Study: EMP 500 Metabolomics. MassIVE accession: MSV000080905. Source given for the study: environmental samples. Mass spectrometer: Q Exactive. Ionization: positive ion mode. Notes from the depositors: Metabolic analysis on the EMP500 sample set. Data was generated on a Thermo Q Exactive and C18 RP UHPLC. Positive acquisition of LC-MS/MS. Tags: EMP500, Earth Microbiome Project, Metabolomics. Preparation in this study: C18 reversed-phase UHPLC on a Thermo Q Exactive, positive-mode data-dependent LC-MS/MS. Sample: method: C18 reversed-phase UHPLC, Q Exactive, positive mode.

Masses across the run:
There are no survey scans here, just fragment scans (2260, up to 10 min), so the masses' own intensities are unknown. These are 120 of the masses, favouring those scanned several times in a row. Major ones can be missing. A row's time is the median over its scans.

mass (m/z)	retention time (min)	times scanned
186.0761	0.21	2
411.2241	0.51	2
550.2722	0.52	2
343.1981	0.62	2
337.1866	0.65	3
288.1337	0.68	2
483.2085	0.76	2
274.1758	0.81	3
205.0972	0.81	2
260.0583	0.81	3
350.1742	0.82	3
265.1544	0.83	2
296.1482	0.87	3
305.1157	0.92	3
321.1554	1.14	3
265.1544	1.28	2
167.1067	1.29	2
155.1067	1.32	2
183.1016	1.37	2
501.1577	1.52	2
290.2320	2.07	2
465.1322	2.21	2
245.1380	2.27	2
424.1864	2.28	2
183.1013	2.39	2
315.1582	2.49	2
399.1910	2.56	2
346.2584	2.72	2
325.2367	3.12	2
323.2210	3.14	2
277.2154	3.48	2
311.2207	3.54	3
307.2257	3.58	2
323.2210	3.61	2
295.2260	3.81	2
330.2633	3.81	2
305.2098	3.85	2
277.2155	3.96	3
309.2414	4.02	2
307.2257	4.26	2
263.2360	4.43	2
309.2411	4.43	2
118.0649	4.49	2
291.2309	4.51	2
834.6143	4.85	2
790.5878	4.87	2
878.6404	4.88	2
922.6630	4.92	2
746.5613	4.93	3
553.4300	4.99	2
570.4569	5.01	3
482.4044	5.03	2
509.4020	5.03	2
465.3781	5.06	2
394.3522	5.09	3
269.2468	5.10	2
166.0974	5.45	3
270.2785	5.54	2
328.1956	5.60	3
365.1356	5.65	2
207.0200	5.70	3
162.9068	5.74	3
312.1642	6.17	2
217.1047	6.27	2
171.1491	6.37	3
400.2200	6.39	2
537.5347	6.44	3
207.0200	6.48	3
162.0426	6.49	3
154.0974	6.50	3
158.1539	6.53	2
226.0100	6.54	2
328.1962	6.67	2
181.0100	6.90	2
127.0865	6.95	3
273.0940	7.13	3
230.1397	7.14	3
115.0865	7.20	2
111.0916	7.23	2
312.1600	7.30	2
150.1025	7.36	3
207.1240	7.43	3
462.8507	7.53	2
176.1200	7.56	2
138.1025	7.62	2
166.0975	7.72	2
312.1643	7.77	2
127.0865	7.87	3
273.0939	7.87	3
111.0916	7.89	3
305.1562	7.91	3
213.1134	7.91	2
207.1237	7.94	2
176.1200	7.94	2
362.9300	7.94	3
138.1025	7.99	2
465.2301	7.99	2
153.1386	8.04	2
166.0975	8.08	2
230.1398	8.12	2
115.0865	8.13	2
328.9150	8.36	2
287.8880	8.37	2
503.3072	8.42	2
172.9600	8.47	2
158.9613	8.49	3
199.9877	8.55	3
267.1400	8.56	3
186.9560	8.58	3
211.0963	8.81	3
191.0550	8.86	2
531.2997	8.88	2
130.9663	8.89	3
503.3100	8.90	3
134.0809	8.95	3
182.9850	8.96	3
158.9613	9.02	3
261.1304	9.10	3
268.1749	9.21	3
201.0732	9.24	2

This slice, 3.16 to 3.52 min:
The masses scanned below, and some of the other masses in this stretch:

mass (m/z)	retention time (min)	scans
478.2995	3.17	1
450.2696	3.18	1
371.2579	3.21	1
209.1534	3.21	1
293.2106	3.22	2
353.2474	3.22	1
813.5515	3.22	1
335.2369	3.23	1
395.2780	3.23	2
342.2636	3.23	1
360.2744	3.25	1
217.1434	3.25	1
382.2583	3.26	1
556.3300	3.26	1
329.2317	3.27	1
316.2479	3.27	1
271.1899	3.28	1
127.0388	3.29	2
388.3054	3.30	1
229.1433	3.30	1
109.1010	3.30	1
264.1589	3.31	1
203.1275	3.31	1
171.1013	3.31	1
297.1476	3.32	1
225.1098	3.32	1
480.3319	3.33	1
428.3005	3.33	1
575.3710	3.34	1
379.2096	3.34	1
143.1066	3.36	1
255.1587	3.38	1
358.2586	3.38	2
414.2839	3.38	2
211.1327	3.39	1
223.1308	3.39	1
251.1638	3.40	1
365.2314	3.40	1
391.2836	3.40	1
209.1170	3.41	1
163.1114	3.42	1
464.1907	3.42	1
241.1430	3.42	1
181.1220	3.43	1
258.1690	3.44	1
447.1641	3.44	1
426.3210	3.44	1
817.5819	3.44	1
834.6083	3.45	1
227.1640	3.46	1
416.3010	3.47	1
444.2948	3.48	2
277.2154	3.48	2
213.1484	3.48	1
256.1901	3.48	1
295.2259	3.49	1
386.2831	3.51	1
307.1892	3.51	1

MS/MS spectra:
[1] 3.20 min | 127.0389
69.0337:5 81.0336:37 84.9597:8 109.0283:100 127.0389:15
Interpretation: The ion is C6H7O3+.
Peak assignments:
- 69.0337: C4H5O+ (C2H2O2 lost)
- 81.0336: C5H5O+ (CH2O2 lost)
- 109.0283: C6H5O2+ (H2O lost)
- 127.0389: C6H7O3+ (precursor)

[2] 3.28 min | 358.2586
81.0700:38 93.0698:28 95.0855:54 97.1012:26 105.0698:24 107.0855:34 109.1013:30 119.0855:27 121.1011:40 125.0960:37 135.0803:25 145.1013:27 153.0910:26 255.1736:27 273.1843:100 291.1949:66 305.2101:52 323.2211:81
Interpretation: Ion C19H36NO5+, likely [M+NH4]+ of C19H32O5; structure open. Class: Fatty Acyls.
Peak assignments:
- 81.0700: C6H9+
- 93.0698: C7H9+
- 95.0855: C7H11+
- 97.1012: C7H13+
- 105.0698: C8H9+
- 107.0855: C8H11+
- 109.1013: C8H13+
- 119.0855: C9H11+
- 121.1011: C9H13+
- 125.0960: C8H13O+
- 135.0803: C9H11O+
- 145.1013: C11H13+
- 153.0910: C9H13O2+
- 255.1736: C18H23O+
- 273.1843: C18H25O2+
- 291.1949: C18H27O3+
- 305.2101: C19H29O3+ (2 H2O + NH3 lost)
- 323.2211: C19H31O4+ (H2O + NH3 lost)

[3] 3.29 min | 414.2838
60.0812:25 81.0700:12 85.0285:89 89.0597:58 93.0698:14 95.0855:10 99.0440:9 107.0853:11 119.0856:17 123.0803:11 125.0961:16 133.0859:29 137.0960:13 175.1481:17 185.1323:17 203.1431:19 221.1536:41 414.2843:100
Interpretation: Fragments are those of a acylcarnitine. Mass fits CAR 15:2;O2, C22H39NO6, as [M+H]+. Only the carbons, unsaturation and extra oxygens of the chain are known.
Peak assignments:
- 60.0812: C3H10N+
- 81.0700: C6H9+
- 85.0285: C4H5O2+
- 93.0698: C7H9+
- 95.0855: C7H11+
- 99.0440: C5H7O2+
- 107.0853: C8H11+
- 119.0856: C9H11+
- 123.0803: C8H11O+
- 125.0961: C8H13O+
- 137.0960: C9H13O+
- 175.1481: C13H19+
- 185.1323: C14H17+
- 203.1431: C14H19O+
- 221.1536: C14H21O2+
- 414.2843: C22H40NO6+ (precursor)

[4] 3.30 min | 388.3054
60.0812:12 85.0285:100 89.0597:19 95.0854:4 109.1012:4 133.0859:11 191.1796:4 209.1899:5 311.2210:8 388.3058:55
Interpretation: acylcarnitine; CAR 14:0;O; C21H41NO5; [M+H]+. The places of the oxygens and of any double bond are not determined.
Peak assignments:
- 60.0812: C3H10N+
- 85.0285: C4H5O2+
- 95.0854: C7H11+
- 109.1012: C8H13+
- 191.1796: C14H23+
- 209.1899: C14H25O+
- 311.2210: C18H31O4+
- 388.3058: C21H42NO5+ (precursor)

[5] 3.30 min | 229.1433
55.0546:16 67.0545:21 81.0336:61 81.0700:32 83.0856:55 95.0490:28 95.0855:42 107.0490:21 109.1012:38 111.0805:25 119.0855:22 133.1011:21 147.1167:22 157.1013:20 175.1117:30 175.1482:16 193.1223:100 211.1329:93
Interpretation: Ion C12H21O4+, likely [M+H]+ of C12H20O4; structure open.
Peak assignments:
- 55.0546: C4H7+
- 67.0545: C5H7+
- 81.0336: C5H5O+
- 81.0700: C6H9+
- 83.0856: C6H11+
- 95.0490: C6H7O+
- 95.0855: C7H11+
- 107.0490: C7H7O+
- 109.1012: C8H13+
- 111.0805: C7H11O+
- 119.0855: C9H11+
- 133.1011: C10H13+
- 147.1167: C11H15+
- 157.1013: C12H13+
- 175.1117: C12H15O+ (3 H2O lost)
- 193.1223: C12H17O2+ (2 H2O lost)
- 211.1329: C12H19O3+ (H2O lost)
Possible structures for C12H20O4 [M+H]+ (probability):
- 9,12-Dioxo-dodecanoic acid, O=CCCC(=O)CCCCCCCC(=O)O 0.18
- 7-(3-hydroxy-6-oxabicyclo[3.1.0]hexan-2-yl)heptanoic acid, O=C(O)CCCCCCC1C(O)CC2OC21 0.04
- none of these 0.78

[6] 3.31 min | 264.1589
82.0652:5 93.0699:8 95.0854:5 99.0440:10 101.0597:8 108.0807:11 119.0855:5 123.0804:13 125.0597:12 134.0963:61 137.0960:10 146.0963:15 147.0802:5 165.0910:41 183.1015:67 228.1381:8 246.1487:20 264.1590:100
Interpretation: The ion is C15H22NO3+.
Peak assignments:
- 82.0652: C5H8N+
- 93.0699: C7H9+
- 95.0854: C7H11+
- 99.0440: C5H7O2+
- 101.0597: C5H9O2+
- 108.0807: C7H10N+
- 119.0855: C9H11+
- 123.0804: C8H11O+
- 125.0597: C7H9O2+
- 134.0963: C9H12N+
- 137.0960: C9H13O+
- 146.0963: C10H12N+
- 147.0802: C10H11O+
- 165.0910: C10H13O2+ (C5H9NO lost)
- 183.1015: C10H15O3+ (C5H7N lost)
- 228.1381: C15H18NO+ (2 H2O lost)
- 246.1487: C15H20NO2+ (H2O lost)
- 264.1590: C15H22NO3+ (precursor)

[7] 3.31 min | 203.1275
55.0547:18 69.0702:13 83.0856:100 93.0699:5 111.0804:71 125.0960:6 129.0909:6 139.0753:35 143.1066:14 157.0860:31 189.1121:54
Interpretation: The ion is C10H19O4+.
Peak assignments:
- 55.0547: C4H7+
- 69.0702: C5H9+
- 83.0856: C6H11+
- 93.0699: C7H9+
- 111.0804: C7H11O+ (C3H8O3 lost)
- 125.0960: C8H13O+ (C2H6O3 lost)
- 129.0909: C7H13O2+ (C3H6O2 lost)
- 139.0753: C8H11O2+
- 143.1066: C8H15O2+ (C2H4O2 lost)
- 157.0860: C8H13O3+ (C2H6O lost)
- 189.1121: C9H17O4+ (CH2 lost)

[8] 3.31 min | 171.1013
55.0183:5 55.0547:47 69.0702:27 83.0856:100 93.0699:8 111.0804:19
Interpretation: The ion is C9H15O3+.
Peak assignments:
- 55.0183: C3H3O+
- 55.0547: C4H7+
- 69.0702: C5H9+
- 83.0856: C6H11+ (C3H4O3 lost)
- 93.0699: C7H9+ (C2H6O3 lost)
- 111.0804: C7H11O+ (C2H4O2 lost)

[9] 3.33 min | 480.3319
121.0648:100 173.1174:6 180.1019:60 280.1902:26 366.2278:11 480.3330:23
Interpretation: The ion is C27H46NO6+.
Peak assignments:
- 121.0648: C8H9O+
- 173.1174: C9H17O3+
- 180.1019: C10H14NO2+
- 280.1902: C16H26NO3+
- 366.2278: C20H32NO5+
- 480.3330: C27H46NO6+ (precursor)

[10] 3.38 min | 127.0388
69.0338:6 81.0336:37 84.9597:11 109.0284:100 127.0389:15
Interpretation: The ion is C6H7O3+.
Peak assignments:
- 69.0338: C4H5O+ (C2H2O2 lost)
- 81.0336: C5H5O+ (CH2O2 lost)
- 109.0284: C6H5O2+ (H2O lost)
- 127.0389: C6H7O3+ (precursor)

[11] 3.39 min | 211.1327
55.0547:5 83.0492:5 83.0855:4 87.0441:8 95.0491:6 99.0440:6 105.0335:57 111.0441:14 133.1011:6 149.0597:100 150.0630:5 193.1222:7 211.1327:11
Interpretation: The ion is C12H19O3+.
Peak assignments:
- 55.0547: C4H7+
- 83.0492: C5H7O+
- 83.0855: C6H11+
- 87.0441: C4H7O2+
- 95.0491: C6H7O+
- 99.0440: C5H7O2+
- 105.0335: C7H5O+
- 111.0441: C6H7O2+
- 133.1011: C10H13+ (C2H6O3 lost)
- 149.0597: C9H9O2+
- 193.1222: C12H17O2+ (H2O lost)
- 211.1327: C12H19O3+ (precursor)

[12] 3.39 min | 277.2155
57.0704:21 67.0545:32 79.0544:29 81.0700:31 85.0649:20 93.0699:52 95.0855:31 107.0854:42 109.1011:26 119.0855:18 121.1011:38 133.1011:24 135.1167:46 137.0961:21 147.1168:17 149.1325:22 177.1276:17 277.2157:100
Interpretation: The ion is C18H29O2+.
Peak assignments:
- 57.0704: C4H9+
- 67.0545: C5H7+
- 79.0544: C6H7+
- 81.0700: C6H9+
- 85.0649: C5H9O+
- 93.0699: C7H9+
- 95.0855: C7H11+
- 107.0854: C8H11+
- 109.1011: C8H13+
- 119.0855: C9H11+
- 121.1011: C9H13+
- 133.1011: C10H13+
- 135.1167: C10H15+
- 137.0961: C9H13O+
- 147.1168: C11H15+
- 149.1325: C11H17+
- 177.1276: C12H17O+
- 277.2157: C18H29O2+ (precursor)

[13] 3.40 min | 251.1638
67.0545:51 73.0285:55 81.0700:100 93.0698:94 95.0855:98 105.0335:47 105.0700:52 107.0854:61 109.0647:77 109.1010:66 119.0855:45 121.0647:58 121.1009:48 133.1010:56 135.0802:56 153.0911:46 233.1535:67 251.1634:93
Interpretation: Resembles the [M+H-H2O]+ spectrum of 2-Methyl-6-methylidene-9-propan-2-yl-11-oxatricyclo[6.2.1.01,5]undecan-8-ol (C=C1CC2(O)OC3(CC2C(C)C)C(C)CCC13, m/z 219.1743); the precursor differs by +O2. That gives C15H23O3+. The link is tentative.
Peak assignments:
- 67.0545: C5H7+
- 81.0700: C6H9+
- 93.0698: C7H9+
- 95.0855: C7H11+
- 105.0700: C8H9+
- 107.0854: C8H11+
- 109.0647: C7H9O+
- 109.1010: C8H13+
- 119.0855: C9H11+
- 121.0647: C8H9O+
- 121.1009: C9H13+
- 133.1010: C10H13+
- 135.0802: C9H11O+
- 153.0911: C9H13O2+ (C6H10O lost)
- 233.1535: C15H21O2+ (H2O lost)
- 251.1634: C15H23O3+ (precursor)

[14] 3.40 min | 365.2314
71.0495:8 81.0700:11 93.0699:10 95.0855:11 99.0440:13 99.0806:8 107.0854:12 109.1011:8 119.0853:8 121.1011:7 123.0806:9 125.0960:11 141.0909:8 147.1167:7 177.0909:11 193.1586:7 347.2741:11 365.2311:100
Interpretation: Tentative composition C21H33O5+.
Peak assignments:
- 71.0495: C4H7O+
- 81.0700: C6H9+
- 93.0699: C7H9+
- 95.0855: C7H11+
- 99.0440: C5H7O2+
- 99.0806: C6H11O+
- 107.0854: C8H11+
- 109.1011: C8H13+
- 119.0853: C9H11+
- 121.1011: C9H13+
- 123.0806: C8H11O+
- 125.0960: C8H13O+
- 141.0909: C8H13O2+
- 147.1167: C11H15+
- 177.0909: C11H13O2+
- 193.1586: C13H21O+
- 365.2311: C21H33O5+ (precursor)

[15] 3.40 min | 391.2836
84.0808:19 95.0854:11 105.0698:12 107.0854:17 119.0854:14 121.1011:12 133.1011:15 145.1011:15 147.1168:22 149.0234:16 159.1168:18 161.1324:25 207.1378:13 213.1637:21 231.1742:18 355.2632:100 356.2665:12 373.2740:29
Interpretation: Formula only (level 4): ion C24H39O4+; adduct uncertain.
Peak assignments:
- 95.0854: C7H11+
- 105.0698: C8H9+
- 107.0854: C8H11+
- 119.0854: C9H11+
- 121.1011: C9H13+
- 133.1011: C10H13+
- 145.1011: C11H13+
- 147.1168: C11H15+
- 149.0234: C8H5O3+
- 159.1168: C12H15+
- 161.1324: C12H17+
- 207.1378: C13H19O2+
- 213.1637: C16H21+
- 231.1742: C16H23O+
- 355.2632: C24H35O2+ (2 H2O lost)
- 373.2740: C24H37O3+ (H2O lost)

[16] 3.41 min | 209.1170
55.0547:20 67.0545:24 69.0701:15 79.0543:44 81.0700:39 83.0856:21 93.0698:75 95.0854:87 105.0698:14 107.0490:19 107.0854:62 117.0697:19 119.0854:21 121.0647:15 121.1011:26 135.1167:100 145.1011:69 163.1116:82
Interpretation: The ion is C12H17O3+.
Peak assignments:
- 55.0547: C4H7+
- 67.0545: C5H7+
- 69.0701: C5H9+
- 79.0543: C6H7+
- 81.0700: C6H9+
- 83.0856: C6H11+
- 93.0698: C7H9+
- 95.0854: C7H11+
- 105.0698: C8H9+
- 107.0490: C7H7O+
- 107.0854: C8H11+
- 117.0697: C9H9+ (C3H8O3 lost)
- 119.0854: C9H11+ (C3H6O3 lost)
- 121.0647: C8H9O+ (C4H8O2 lost)
- 121.1011: C9H13+ (C3H4O3 lost)
- 135.1167: C10H15+ (C2H2O3 lost)
- 145.1011: C11H13+ (CH2O2 + H2O lost)
- 163.1116: C11H15O+ (CH2O2 lost)

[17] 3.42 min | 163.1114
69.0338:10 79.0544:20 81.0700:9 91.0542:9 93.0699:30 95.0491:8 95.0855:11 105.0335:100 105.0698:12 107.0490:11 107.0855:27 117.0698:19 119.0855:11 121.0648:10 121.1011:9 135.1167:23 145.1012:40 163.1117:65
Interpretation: The ion is C11H15O+.
Peak assignments:
- 69.0338: C4H5O+ (C7H10 lost)
- 79.0544: C6H7+ (C5H8O lost)
- 81.0700: C6H9+ (C5H6O lost)
- 91.0542: C7H7+ (C4H8O lost)
- 93.0699: C7H9+ (C4H6O lost)
- 95.0491: C6H7O+ (C5H8 lost)
- 95.0855: C7H11+ (C4H4O lost)
- 105.0335: C7H5O+ (C4H10 lost)
- 105.0698: C8H9+ (C3H6O lost)
- 107.0490: C7H7O+ (C4H8 lost)
- 107.0855: C8H11+ (C3H4O lost)
- 117.0698: C9H9+ (C2H6O lost)
- 119.0855: C9H11+ (C2H4O lost)
- 121.0648: C8H9O+ (C3H6 lost)
- 121.1011: C9H13+ (C2H2O lost)
- 135.1167: C10H15+ (CO lost)
- 145.1012: C11H13+ (H2O lost)
- 163.1117: C11H15O+ (precursor)

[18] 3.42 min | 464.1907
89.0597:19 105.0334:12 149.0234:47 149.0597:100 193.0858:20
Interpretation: Ion C23H30NO9+, likely [M+NH4]+ of C23H26O9; structure open.
Peak assignments:
- 89.0597: C4H9O2+
- 105.0334: C7H5O+
- 149.0234: C8H5O3+
- 149.0597: C9H9O2+
- 193.0858: C11H13O3+
Possible structures for C23H26O9 [M+NH4]+ (probability):
- O=C(OCCOCCOC(=O)c1ccccc1C(=O)OCCOCCO)c1ccccc1 (in silico) 0.23
- none of these 0.77

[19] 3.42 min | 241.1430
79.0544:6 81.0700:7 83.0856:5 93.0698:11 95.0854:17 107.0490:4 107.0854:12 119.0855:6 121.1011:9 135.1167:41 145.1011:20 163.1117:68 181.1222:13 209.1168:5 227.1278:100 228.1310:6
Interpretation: Ion C13H21O4+, likely [M+H]+ of C13H20O4; structure open.
Peak assignments:
- 79.0544: C6H7+
- 81.0700: C6H9+
- 83.0856: C6H11+
- 93.0698: C7H9+
- 95.0854: C7H11+
- 107.0490: C7H7O+
- 107.0854: C8H11+
- 119.0855: C9H11+
- 121.1011: C9H13+
- 135.1167: C10H15+
- 145.1011: C11H13+
- 163.1117: C11H15O+ (C2H6O3 lost)
- 181.1222: C11H17O2+ (C2H4O2 lost)
- 209.1168: C12H17O3+ (CH4O lost)
- 227.1278: C12H19O4+ (CH2 lost)

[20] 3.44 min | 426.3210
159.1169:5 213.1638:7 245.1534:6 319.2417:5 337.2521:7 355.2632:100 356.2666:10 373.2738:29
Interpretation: C24H40O5, seen as [M+NH4]+. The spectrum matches cholic acid, CC(CCC(=O)O)C1CCC2C3C(O)CC4CC(O)CCC4(C)C3CC(O)C12C (MSI level 2).
Peak assignments:
- 159.1169: C12H15+
- 213.1638: C16H21+
- 337.2521: C24H33O+
- 355.2632: C24H35O2+
- 373.2738: C24H37O3+ (2 H2O + NH3 lost)

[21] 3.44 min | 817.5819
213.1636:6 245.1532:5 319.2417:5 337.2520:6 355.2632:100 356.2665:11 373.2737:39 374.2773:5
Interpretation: Comes out with scan 20, and the two masses fit one molecule, C24H40O5, as [M+NH4]+ there and [2M+H]+ here. So this ion is probably C48H81O10+.
Peak assignments:
- 213.1636: C16H21+
- 245.1532: C16H21O2+
- 319.2417: C24H31+
- 337.2520: C24H33O+
- 355.2632: C24H35O2+
- 373.2737: C24H37O3+

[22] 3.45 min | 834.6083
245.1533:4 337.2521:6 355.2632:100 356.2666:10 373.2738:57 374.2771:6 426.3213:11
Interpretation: Comes out with scan 20, and together they fit one molecule, C24H40O5, as [M+NH4]+ there and [2M+NH4]+ here. So this ion is probably C48H84NO10+.
Peak assignments:
- 245.1533: C16H21O2+
- 337.2521: C24H33O+
- 355.2632: C24H35O2+
- 373.2738: C24H37O3+
- 426.3213: C24H44NO5+

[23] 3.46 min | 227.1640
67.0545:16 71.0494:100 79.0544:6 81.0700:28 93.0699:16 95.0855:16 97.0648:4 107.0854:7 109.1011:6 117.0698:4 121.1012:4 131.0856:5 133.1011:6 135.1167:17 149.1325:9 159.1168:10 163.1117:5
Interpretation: The ion is C13H23O3+.
Peak assignments:
- 67.0545: C5H7+
- 71.0494: C4H7O+
- 79.0544: C6H7+
- 81.0700: C6H9+
- 93.0699: C7H9+
- 95.0855: C7H11+
- 97.0648: C6H9O+
- 107.0854: C8H11+
- 109.1011: C8H13+
- 117.0698: C9H9+
- 121.1012: C9H13+
- 131.0856: C10H11+
- 133.1011: C10H13+
- 135.1167: C10H15+ (C3H8O3 lost)
- 149.1325: C11H17+ (C2H6O3 lost)
- 159.1168: C12H15+
- 163.1117: C11H15O+

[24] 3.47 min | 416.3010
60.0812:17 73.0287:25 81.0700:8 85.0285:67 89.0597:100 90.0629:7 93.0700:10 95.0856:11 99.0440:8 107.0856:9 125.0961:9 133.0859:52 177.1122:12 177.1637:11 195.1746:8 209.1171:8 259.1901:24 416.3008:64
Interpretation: CAR 15:1;O2, C22H41NO6, [M+H]+; acylcarnitine by its class-specific fragments.
Peak assignments:
- 60.0812: C3H10N+
- 73.0287: C3H5O2+
- 81.0700: C6H9+
- 85.0285: C4H5O2+
- 93.0700: C7H9+
- 95.0856: C7H11+
- 99.0440: C5H7O2+
- 107.0856: C8H11+
- 125.0961: C8H13O+
- 177.1637: C13H21+
- 195.1746: C13H23O+
- 209.1171: C12H17O3+
- 259.1901: C14H27O4+
- 416.3008: C22H42NO6+ (precursor)

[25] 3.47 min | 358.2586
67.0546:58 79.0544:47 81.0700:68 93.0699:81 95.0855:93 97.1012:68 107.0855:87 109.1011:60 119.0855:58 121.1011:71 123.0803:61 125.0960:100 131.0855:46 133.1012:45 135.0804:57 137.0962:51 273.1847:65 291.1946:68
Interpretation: Ion C19H36NO5+, likely [M+NH4]+ of C19H32O5; structure open. Class: Fatty Acyls.
Peak assignments:
- 67.0546: C5H7+
- 79.0544: C6H7+
- 81.0700: C6H9+
- 93.0699: C7H9+
- 95.0855: C7H11+
- 97.1012: C7H13+
- 107.0855: C8H11+
- 109.1011: C8H13+
- 119.0855: C9H11+
- 121.1011: C9H13+
- 123.0803: C8H11O+
- 125.0960: C8H13O+
- 131.0855: C10H11+
- 133.1012: C10H13+
- 135.0804: C9H11O+
- 137.0962: C9H13O+
- 273.1847: C18H25O2+
- 291.1946: C18H27O3+

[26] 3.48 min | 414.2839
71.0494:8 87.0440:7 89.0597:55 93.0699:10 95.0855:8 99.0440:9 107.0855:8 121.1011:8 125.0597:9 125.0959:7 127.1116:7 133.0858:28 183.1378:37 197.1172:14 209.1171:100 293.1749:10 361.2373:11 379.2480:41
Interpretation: Ion C22H40NO6+, likely [M+NH4]+ of C22H36O6; structure open.
Peak assignments:
- 71.0494: C4H7O+
- 87.0440: C4H7O2+
- 93.0699: C7H9+
- 95.0855: C7H11+
- 99.0440: C5H7O2+
- 107.0855: C8H11+
- 121.1011: C9H13+
- 125.0597: C7H9O2+
- 125.0959: C8H13O+
- 127.1116: C8H15O+
- 183.1378: C11H19O2+
- 197.1172: C11H17O3+
- 209.1171: C12H17O3+
- 361.2373: C22H33O4+ (2 H2O + NH3 lost)
- 379.2480: C22H35O5+ (H2O + NH3 lost)

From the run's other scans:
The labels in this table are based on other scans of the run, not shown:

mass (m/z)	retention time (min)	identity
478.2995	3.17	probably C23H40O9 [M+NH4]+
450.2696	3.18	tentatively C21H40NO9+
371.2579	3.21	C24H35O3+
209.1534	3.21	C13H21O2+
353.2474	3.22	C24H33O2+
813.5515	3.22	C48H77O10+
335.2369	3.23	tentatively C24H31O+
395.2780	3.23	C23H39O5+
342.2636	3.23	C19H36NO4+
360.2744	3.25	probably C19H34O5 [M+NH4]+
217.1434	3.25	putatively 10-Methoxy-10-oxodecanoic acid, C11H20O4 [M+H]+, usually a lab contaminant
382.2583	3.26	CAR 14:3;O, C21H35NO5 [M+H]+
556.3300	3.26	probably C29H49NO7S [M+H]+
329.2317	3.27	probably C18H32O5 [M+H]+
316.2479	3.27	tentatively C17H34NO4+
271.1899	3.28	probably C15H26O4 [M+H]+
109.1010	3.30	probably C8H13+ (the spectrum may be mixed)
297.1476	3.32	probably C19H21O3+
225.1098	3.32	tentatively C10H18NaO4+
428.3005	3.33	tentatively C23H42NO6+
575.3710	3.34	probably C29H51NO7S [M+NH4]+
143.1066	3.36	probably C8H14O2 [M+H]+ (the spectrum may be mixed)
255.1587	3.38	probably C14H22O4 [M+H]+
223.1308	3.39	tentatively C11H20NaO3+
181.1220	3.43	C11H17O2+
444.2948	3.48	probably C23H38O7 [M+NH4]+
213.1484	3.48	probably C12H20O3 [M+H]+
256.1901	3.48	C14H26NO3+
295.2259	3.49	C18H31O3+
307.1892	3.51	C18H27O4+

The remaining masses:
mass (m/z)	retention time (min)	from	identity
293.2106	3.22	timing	probably [M+H-2H2O]+ of the molecule that gives 329.2317 (C18H32O5)
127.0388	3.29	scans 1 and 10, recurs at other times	C6H7O3+ (perhaps background, or a peak's tail)
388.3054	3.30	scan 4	CAR 14:0;O, C21H41NO5 [M+H]+
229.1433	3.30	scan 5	probably C12H20O4 [M+H]+
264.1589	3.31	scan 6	C15H22NO3+
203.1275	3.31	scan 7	C10H19O4+
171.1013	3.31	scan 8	C9H15O3+
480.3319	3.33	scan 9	C27H46NO6+
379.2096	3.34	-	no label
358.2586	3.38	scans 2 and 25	probably C19H32O5 [M+NH4]+
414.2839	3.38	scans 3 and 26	CAR 15:2;O2, C22H39NO6 [M+H]+
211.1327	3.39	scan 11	C12H19O3+
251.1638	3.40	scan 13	C15H23O3+
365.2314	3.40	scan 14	tentatively C21H33O5+
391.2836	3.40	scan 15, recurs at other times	C24H39O4+ (perhaps background, or a peak's tail)
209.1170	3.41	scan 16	C12H17O3+
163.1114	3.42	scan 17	C11H15O+
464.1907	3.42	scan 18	probably C23H26O9 [M+NH4]+
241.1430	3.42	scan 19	probably C13H20O4 [M+H]+
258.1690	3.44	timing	probably [M+NH4]+ of the molecule that gives 241.1430 (C13H20O4)
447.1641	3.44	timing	probably [M+H]+ of the molecule that gives 464.1907 (C23H26O9)
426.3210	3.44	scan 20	putatively cholic acid, C24H40O5 [M+NH4]+
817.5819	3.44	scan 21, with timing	probably [2M+H]+ of the molecule that gives 426.3210 (putatively cholic acid)
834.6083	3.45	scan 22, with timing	probably [2M+NH4]+ of the molecule that gives 426.3210 (putatively cholic acid)
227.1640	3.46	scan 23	C13H23O3+
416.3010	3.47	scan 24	CAR 15:1;O2, C22H41NO6 [M+H]+
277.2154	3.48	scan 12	C18H29O2+
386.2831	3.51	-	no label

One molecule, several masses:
- At 3.27 min, 2 masses probably come from one molecule, C18H32O5: 329.2317 [M+H]+ and 293.2106 [M+H-2H2O]+.
- At 3.42 min, 2 masses probably come from one molecule, C23H26O9: 464.1907 [M+NH4]+ and 447.1641 [M+H]+.
- At 3.42 min, 2 masses probably come from one molecule, C13H20O4: 241.1430 [M+H]+ and 258.1690 [M+NH4]+.
- At 3.44 min, 3 masses probably come from one molecule, putatively cholic acid (C24H40O5): 426.3210 [M+NH4]+, 817.5819 [2M+H]+ and 834.6083 [2M+NH4]+.